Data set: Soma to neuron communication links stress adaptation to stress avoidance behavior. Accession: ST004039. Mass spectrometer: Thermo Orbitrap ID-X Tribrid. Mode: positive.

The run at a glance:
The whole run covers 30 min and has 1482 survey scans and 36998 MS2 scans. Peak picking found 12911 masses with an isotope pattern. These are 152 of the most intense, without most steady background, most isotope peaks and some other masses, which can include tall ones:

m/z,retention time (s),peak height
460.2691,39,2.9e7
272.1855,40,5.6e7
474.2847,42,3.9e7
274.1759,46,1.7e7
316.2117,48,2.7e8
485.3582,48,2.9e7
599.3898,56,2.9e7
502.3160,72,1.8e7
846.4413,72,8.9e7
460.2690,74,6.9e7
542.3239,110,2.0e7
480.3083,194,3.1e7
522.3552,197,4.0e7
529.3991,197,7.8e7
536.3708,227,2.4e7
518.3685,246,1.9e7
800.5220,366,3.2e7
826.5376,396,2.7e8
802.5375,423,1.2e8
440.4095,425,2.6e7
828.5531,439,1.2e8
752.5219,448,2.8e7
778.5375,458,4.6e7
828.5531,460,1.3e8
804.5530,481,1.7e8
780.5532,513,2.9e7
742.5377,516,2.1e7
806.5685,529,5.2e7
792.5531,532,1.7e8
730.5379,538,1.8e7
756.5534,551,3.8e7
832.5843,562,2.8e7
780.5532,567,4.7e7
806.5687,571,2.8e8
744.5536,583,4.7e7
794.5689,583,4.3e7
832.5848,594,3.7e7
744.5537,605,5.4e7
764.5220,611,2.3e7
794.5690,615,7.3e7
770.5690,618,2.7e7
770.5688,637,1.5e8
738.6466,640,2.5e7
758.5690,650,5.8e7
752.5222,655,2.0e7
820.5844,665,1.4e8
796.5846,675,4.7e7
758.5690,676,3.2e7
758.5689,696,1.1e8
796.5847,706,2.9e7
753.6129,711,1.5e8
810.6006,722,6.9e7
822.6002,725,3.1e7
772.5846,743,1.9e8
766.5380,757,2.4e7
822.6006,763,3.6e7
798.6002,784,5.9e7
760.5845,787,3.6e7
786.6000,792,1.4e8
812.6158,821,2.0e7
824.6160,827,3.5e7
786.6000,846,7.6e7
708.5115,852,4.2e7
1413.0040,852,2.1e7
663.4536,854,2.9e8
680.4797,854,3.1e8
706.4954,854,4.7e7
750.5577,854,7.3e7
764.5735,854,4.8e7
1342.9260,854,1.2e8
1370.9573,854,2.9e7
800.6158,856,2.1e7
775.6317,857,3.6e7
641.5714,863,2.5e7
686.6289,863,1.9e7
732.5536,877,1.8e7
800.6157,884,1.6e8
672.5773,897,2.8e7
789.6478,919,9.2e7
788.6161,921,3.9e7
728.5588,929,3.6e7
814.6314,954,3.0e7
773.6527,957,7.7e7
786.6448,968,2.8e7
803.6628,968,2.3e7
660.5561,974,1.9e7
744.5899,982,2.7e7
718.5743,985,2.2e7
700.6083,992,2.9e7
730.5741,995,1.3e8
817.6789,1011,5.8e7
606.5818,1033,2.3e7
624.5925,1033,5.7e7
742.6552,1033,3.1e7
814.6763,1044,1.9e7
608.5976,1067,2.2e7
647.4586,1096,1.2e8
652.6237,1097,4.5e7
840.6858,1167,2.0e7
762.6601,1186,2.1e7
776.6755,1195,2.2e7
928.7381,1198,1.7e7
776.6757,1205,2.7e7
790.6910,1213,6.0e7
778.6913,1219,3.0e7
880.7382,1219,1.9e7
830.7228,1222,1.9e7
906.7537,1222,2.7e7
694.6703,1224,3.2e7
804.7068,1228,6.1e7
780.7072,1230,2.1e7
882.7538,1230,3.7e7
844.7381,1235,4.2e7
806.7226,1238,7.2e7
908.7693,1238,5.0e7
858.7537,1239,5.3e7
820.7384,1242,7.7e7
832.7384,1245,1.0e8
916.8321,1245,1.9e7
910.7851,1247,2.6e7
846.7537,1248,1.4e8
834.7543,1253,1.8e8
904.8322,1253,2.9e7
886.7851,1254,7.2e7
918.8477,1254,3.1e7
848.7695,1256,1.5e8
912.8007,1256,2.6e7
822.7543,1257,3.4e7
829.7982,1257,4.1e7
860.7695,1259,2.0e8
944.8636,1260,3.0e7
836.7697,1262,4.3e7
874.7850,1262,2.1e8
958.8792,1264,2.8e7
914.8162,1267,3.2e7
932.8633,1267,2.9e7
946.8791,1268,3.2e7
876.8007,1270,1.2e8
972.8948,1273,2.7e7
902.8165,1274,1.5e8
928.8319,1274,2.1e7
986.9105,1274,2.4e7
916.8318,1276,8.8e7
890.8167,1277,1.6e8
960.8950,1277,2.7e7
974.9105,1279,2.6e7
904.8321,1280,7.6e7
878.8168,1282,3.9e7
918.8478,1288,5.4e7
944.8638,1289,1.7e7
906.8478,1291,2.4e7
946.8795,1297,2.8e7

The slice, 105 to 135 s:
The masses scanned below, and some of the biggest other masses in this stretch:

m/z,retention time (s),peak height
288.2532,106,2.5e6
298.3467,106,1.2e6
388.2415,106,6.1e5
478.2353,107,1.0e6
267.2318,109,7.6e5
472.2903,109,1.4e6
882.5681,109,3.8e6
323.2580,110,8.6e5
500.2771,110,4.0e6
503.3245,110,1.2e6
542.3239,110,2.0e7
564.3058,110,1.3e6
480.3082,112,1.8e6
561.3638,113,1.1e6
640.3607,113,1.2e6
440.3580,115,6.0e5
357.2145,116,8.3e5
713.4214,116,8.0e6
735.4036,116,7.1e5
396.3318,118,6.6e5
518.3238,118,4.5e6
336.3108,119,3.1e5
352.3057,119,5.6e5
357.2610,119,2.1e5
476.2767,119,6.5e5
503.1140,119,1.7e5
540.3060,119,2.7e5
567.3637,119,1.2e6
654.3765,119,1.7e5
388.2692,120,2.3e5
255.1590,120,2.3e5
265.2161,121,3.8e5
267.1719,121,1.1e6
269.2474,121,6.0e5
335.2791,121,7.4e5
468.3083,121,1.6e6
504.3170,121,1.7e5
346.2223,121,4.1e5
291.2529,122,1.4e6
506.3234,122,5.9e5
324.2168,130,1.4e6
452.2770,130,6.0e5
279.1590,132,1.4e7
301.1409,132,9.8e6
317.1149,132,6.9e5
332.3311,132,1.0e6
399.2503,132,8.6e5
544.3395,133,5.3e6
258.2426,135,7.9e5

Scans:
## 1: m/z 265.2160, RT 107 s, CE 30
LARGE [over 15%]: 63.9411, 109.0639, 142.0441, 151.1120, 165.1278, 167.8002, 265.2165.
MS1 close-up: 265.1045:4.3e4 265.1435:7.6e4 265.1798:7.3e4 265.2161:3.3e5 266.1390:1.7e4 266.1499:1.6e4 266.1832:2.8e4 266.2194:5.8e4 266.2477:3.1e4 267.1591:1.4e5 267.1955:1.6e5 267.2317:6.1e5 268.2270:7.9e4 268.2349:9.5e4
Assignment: Ion formula C17H29O2+; adduct and structure open.
Assigned peaks: m/z 109.0639 C7H9O+; m/z 151.1120 C10H15O+; m/z 165.1278 C11H17O+; m/z 265.2165 C17H29O2+ (precursor)

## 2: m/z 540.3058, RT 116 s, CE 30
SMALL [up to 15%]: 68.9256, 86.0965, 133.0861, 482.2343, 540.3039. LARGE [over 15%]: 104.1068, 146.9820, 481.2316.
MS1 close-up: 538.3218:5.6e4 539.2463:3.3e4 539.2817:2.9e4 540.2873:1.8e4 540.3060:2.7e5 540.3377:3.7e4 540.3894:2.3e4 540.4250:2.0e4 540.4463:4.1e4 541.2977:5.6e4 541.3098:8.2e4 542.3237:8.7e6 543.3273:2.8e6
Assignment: C26H48NNaO7P+; most likely C26H48NO7P as [M+Na]+. No structure assigned. Likely class: Glycerophospholipids.
Assigned peaks: m/z 86.0965 C5H12N+; m/z 104.1068 C5H14NO+; m/z 146.9820 C2H5NaO4P+; m/z 481.2316 C23H39NaO7P+ loss of C3H9N; m/z 540.3039 C26H48NNaO7P+ (precursor)

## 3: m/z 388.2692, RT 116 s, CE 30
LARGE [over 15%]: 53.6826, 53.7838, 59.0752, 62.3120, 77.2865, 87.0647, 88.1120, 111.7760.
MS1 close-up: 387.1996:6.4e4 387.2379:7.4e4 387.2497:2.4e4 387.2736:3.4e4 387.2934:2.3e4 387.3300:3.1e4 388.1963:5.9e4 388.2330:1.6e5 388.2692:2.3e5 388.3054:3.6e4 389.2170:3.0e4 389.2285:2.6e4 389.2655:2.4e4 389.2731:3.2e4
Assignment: Best ion formula, uncertain: C20H38NO6+. A better scan would help confirm this. Some main peaks are unassigned, so the spectrum may be mixed. The spectrum may be mixed.

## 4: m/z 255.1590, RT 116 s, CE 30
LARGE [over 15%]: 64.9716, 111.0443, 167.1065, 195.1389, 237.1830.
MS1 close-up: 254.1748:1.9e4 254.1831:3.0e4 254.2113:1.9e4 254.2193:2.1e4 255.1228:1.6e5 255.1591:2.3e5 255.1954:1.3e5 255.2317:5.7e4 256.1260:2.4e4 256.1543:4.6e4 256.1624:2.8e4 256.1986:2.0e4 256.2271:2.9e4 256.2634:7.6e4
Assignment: Best ion formula, uncertain: C14H23O4+. A better scan would help confirm this. The spectrum may be mixed.

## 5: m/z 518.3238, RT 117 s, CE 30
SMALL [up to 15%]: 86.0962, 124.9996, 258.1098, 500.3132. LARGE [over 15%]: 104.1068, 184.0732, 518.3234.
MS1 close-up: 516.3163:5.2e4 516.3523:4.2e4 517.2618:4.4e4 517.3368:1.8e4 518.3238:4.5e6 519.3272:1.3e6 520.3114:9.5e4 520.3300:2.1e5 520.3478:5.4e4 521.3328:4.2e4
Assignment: Elutes with scan 2, and together they fit one molecule, C26H48NO7P, as [M+Na]+ there and [M+H]+ here. lysophosphatidylcholine; LPC 18:3; C26H48NO7P; [M+H]+.
Assigned peaks: m/z 86.0962 C5H12N+; m/z 104.1068 C5H14NO+; m/z 184.0732 C5H15NO4P+; m/z 500.3132 C26H47NO6P+ loss of H2O; m/z 518.3234 C26H49NO7P+ (precursor)

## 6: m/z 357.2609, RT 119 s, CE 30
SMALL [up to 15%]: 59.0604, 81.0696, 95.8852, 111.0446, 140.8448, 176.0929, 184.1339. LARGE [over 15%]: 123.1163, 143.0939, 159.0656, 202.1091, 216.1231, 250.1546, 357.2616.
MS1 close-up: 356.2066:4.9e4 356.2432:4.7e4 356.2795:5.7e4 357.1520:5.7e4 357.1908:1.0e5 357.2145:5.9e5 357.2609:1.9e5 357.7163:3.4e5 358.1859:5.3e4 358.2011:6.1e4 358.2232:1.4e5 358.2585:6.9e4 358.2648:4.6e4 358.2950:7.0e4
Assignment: Ion formula C18H38NaO5+; adduct and structure open. This ion alone may not settle the call. Some main peaks are unassigned, so the spectrum may be mixed. The spectrum may be mixed.

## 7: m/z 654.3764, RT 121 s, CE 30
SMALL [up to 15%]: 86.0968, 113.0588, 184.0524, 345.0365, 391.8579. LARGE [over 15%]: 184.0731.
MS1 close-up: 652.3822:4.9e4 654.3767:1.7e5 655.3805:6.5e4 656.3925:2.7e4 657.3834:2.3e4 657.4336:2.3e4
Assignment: Formula candidates: C34H57NO9P+, score 0.68.

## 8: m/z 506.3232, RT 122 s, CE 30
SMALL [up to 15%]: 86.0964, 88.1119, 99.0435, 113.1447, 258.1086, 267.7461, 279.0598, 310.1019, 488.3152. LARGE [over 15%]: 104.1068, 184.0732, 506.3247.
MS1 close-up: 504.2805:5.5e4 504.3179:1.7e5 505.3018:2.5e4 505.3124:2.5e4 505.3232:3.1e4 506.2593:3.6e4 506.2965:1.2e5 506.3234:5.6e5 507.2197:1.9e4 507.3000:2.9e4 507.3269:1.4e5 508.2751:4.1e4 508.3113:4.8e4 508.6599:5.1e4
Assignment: Lipid: LPC 17:2 (C25H48NO7P, [M+H]+).
Assigned peaks: m/z 86.0964 C5H12N+; m/z 104.1068 C5H14NO+; m/z 184.0732 C5H15NO4P+; m/z 506.3247 C25H49NO7P+ (precursor)

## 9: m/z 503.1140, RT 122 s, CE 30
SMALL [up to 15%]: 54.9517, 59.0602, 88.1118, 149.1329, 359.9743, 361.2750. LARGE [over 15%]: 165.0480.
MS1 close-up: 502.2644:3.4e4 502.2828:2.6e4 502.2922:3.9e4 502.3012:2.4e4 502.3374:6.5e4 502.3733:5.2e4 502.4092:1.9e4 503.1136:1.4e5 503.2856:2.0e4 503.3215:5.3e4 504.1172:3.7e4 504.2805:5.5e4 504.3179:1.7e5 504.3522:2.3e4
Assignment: By mass alone: 88.1118 C5H14N+, 59.0602 C2H7N2+. The spectrum may be mixed.

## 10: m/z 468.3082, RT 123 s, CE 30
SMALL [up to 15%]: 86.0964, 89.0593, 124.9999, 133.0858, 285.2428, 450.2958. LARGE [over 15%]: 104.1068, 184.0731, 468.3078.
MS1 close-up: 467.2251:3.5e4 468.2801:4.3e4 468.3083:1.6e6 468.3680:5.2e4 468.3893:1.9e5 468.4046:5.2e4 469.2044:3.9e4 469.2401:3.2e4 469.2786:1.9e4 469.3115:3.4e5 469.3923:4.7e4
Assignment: LPC 14:0, C22H46NO7P, [M+H]+; lysophosphatidylcholine by its class-specific fragments. Branching and the place of the chain on the backbone are not determined.
Assigned peaks: m/z 86.0964 C5H12N+; m/z 89.0593 C4H9O2+; m/z 104.1068 C5H14NO+; m/z 133.0858 C6H13O3+; m/z 184.0731 C5H15NO4P+; m/z 285.2428 C17H33O3+; m/z 450.2958 C22H45NO6P+ loss of H2O; m/z 468.3078 C22H47NO7P+ (precursor)

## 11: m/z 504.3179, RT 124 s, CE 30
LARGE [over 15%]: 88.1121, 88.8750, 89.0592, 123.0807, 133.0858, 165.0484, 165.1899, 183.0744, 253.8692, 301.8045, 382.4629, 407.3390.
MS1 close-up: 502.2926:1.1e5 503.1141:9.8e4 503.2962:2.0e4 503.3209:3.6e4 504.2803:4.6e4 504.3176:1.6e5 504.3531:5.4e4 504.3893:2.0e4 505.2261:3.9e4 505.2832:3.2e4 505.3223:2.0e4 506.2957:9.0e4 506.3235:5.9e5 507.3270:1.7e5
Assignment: By mass alone: 133.0858 C6H13O3+, 123.0807 C8H11O+, 89.0592 C4H9O2+, 88.1121 C5H14N+. Commonly read as 133.0858 (polyethylene glycol unit), 89.0592 (polyethylene glycol unit), though other structures fit.

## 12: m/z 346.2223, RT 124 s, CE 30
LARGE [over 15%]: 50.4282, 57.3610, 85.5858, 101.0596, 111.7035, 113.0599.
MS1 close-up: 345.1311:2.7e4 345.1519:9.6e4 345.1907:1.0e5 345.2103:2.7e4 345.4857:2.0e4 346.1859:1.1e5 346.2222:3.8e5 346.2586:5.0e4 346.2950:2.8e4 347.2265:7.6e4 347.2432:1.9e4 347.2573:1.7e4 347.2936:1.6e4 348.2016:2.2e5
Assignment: Ion formula C17H32NO6+; adduct and structure open. A better scan would help confirm this. Some main peaks are unassigned, so the spectrum may be mixed.

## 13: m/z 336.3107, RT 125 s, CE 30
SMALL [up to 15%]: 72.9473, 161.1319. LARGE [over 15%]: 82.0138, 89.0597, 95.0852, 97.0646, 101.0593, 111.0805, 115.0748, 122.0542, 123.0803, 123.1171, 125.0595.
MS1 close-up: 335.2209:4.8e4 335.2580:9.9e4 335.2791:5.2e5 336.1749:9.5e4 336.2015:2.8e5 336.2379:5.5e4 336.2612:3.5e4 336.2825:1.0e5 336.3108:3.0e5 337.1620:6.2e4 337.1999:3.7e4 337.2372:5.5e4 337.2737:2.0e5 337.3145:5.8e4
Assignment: Best ion formula, uncertain: C18H42NO4+. The call may need more than this one scan. The spectrum may be mixed.
Assigned peaks: m/z 95.0852 C7H11+; m/z 97.0646 C6H9O+; m/z 101.0593 C5H9O2+; m/z 111.0805 C7H11O+; m/z 115.0748 C6H11O2+; m/z 123.0803 C8H11O+; m/z 123.1171 C9H15+; m/z 161.1319 C12H17+

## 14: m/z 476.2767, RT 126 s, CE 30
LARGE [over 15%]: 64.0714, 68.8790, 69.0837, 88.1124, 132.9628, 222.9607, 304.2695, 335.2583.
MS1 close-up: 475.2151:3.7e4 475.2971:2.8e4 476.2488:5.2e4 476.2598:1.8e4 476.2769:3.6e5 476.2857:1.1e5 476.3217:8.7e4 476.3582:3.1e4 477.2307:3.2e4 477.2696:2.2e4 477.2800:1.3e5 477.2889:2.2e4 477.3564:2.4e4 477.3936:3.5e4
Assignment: Fragments are those of a lysophosphatidylethanolamine. Mass fits LPE 18:3, C23H42NO7P, as [M+H]+. The chain is known only by its carbons and double bonds.
Assigned peaks: m/z 88.1124 C5H14N+; m/z 335.2583 C21H35O3+

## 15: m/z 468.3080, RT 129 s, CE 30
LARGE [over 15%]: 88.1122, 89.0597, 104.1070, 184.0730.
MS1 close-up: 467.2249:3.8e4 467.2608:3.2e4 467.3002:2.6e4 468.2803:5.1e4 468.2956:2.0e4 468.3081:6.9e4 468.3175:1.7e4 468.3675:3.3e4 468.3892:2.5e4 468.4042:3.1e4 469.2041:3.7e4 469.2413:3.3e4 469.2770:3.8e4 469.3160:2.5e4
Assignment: Ion formula C22H47NO7P+; adduct and structure open.
Assigned peaks: m/z 88.1122 C5H14N+; m/z 89.0597 C4H9O2+; m/z 104.1070 C5H14NO+; m/z 184.0730 C5H15NO4P+

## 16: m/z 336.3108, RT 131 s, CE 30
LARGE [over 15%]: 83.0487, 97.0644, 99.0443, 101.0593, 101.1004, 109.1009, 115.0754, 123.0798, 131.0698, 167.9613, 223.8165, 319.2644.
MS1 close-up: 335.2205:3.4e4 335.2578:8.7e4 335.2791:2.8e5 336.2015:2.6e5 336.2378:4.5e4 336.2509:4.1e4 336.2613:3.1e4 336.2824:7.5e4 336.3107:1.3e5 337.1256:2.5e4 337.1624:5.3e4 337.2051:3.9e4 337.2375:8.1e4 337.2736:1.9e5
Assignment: Tentatively Triethylene Glycol Monododecyl Ether, CCCCCCCCCCCCOCCOCCOCCO or a related isomer (C18H38O4, [M+NH4]+). The call may need more than this one scan. The spectrum may be mixed.
Structure candidates for C18H38O4 [M+NH4]+, most likely first: 0.37 Triethylene Glycol Monododecyl Ether, CCCCCCCCCCCCOCCOCCOCCO; 0.63 none of these
Assigned peaks: m/z 83.0487 C5H7O+; m/z 97.0644 C6H9O+; m/z 99.0443 C5H7O2+; m/z 101.0593 C5H9O2+; m/z 109.1009 C8H13+; m/z 115.0754 C6H11O2+; m/z 123.0798 C8H11O+; m/z 131.0698 C6H11O3+

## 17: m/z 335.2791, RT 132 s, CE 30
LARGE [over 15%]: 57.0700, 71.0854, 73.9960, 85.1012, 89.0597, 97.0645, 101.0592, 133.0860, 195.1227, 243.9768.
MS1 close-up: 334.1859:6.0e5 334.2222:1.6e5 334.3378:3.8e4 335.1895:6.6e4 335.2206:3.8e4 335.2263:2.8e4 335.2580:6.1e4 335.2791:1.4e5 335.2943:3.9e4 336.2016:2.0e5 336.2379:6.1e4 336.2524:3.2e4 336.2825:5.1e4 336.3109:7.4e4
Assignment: This mass peaks at the same time as that of scan 6, and the two masses fit one molecule, C18H38O5, as [M+Na]+ there and [M+H]+ here. Tentatively 2-[2-[2-(2-decoxyethoxy)ethoxy]ethoxy]ethanol, CCCCCCCCCCOCCOCCOCCOCCO or a related isomer (C18H38O5, [M+H]+). The spectrum may be mixed.
Assigned peaks: m/z 57.0700 C4H9+; m/z 71.0854 C5H11+; m/z 85.1012 C6H13+; m/z 97.0645 C6H9O+; m/z 101.0592 C5H9O2+; m/z 195.1227 C8H19O5+

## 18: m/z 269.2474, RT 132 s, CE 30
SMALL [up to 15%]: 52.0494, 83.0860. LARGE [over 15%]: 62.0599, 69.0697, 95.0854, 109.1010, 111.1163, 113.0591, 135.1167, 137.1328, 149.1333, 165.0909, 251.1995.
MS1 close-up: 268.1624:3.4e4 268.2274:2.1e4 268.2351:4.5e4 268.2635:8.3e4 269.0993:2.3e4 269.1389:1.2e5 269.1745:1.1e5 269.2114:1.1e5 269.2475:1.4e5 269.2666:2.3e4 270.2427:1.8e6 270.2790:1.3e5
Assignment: C17H33O2+; most likely C17H32O2 as [M+H]+. No structure assigned. Some main peaks are unassigned, so the spectrum may be mixed. The spectrum may be mixed.

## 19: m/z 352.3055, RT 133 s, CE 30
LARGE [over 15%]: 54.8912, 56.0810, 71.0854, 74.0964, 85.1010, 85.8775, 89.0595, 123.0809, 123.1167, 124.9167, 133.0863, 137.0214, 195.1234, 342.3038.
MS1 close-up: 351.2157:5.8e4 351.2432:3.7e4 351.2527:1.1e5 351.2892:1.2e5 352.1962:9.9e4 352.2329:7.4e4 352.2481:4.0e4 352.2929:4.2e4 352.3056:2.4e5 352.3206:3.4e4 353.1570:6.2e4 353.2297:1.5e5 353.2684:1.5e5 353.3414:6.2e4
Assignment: Elutes with scan 17, and the two masses fit one molecule, C18H38O5, as [M+H]+ there and [M+NH4]+ here. That would make the ion C18H42NO5+.
Assigned peaks: m/z 71.0854 C5H11+; m/z 85.1010 C6H13+; m/z 123.0809 C8H11O+; m/z 123.1167 C9H15+

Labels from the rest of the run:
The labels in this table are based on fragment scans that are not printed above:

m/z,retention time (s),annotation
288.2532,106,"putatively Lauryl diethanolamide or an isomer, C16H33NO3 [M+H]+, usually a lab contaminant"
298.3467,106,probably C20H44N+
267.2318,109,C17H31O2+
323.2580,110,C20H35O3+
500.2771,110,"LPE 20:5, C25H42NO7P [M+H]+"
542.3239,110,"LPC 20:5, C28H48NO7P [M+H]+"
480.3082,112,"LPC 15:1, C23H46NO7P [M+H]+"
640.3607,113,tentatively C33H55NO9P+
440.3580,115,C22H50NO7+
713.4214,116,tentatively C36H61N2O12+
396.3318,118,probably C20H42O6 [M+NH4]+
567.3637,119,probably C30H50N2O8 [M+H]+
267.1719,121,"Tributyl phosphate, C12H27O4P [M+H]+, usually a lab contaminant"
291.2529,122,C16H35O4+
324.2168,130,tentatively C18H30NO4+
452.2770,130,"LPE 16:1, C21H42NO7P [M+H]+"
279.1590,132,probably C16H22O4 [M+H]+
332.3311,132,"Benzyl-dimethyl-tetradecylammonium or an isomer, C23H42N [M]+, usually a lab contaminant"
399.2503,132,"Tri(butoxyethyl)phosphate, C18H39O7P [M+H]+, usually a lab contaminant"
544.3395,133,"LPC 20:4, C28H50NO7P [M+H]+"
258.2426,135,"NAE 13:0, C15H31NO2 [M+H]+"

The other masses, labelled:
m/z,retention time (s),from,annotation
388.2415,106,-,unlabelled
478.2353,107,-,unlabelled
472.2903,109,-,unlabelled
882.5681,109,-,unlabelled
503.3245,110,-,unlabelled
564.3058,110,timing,probably [M+Na]+ of the molecule that gives 542.3239 (LPC 20:5)
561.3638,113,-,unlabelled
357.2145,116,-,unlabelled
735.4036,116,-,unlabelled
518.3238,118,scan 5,"LPC 18:3, C26H48NO7P [M+H]+"
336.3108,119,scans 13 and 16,"tentatively Triethylene Glycol Monododecyl Ether or an isomer, C18H38O4 [M+NH4]+ (the spectrum may be mixed), usually a lab contaminant"
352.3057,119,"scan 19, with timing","probably [M+NH4]+ of the molecule that gives 335.2791 (C18H38O5), usually a lab contaminant"
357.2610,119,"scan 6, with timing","probably [M+Na]+ of the molecule that gives 335.2791 (C18H38O5), usually a lab contaminant"
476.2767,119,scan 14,"LPE 18:3, C23H42NO7P [M+H]+"
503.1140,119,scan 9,unlabelled
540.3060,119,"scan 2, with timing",probably [M+Na]+ of the molecule that gives 518.3238 (LPC 18:3)
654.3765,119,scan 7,unlabelled
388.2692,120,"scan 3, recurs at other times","tentatively C20H38NO6+ (the spectrum may be mixed) (perhaps background, or a peak's tail)"
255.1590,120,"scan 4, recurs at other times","tentatively C14H23O4+ (the spectrum may be mixed) (perhaps background, or a peak's tail)"
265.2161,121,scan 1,C17H29O2+
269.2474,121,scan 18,probably C17H32O2 [M+H]+ (the spectrum may be mixed)
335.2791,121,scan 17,"tentatively 2-[2-[2-(2-decoxyethoxy)ethoxy]ethoxy]ethanol or an isomer, C18H38O5 [M+H]+ (the spectrum may be mixed), usually a lab contaminant"
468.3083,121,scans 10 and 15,"LPC 14:0, C22H46NO7P [M+H]+"
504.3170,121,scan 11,unlabelled
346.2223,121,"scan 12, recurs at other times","probably C17H32NO6+ (the spectrum may be mixed) (perhaps background, or a peak's tail)"
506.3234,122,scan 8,"LPC 17:2, C25H48NO7P [M+H]+"
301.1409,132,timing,probably [M+Na]+ of the molecule that gives 279.1590 (C16H22O4)
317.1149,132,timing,probably [M+K]+ of the molecule that gives 279.1590 (C16H22O4)

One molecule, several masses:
- At 110 s, 2 masses probably come from one molecule, LPC 20:5 (C28H48NO7P): 542.3239 [M+H]+ and 564.3058 [M+Na]+.
- At 118 s, 2 masses probably come from one molecule, LPC 18:3 (C26H48NO7P): 518.3238 [M+H]+ and 540.3060 [M+Na]+.
- At 121 s, 3 masses probably come from one molecule, tentatively 2-[2-[2-(2-decoxyethoxy)ethoxy]ethoxy]ethanol or an isomer (C18H38O5), usually a lab contaminant: 335.2791 [M+H]+, 357.2610 [M+Na]+ and 352.3057 [M+NH4]+.
- At 132 s, 3 masses probably come from one molecule, C16H22O4: 279.1590 [M+H]+, 301.1409 [M+Na]+ and 317.1149 [M+K]+.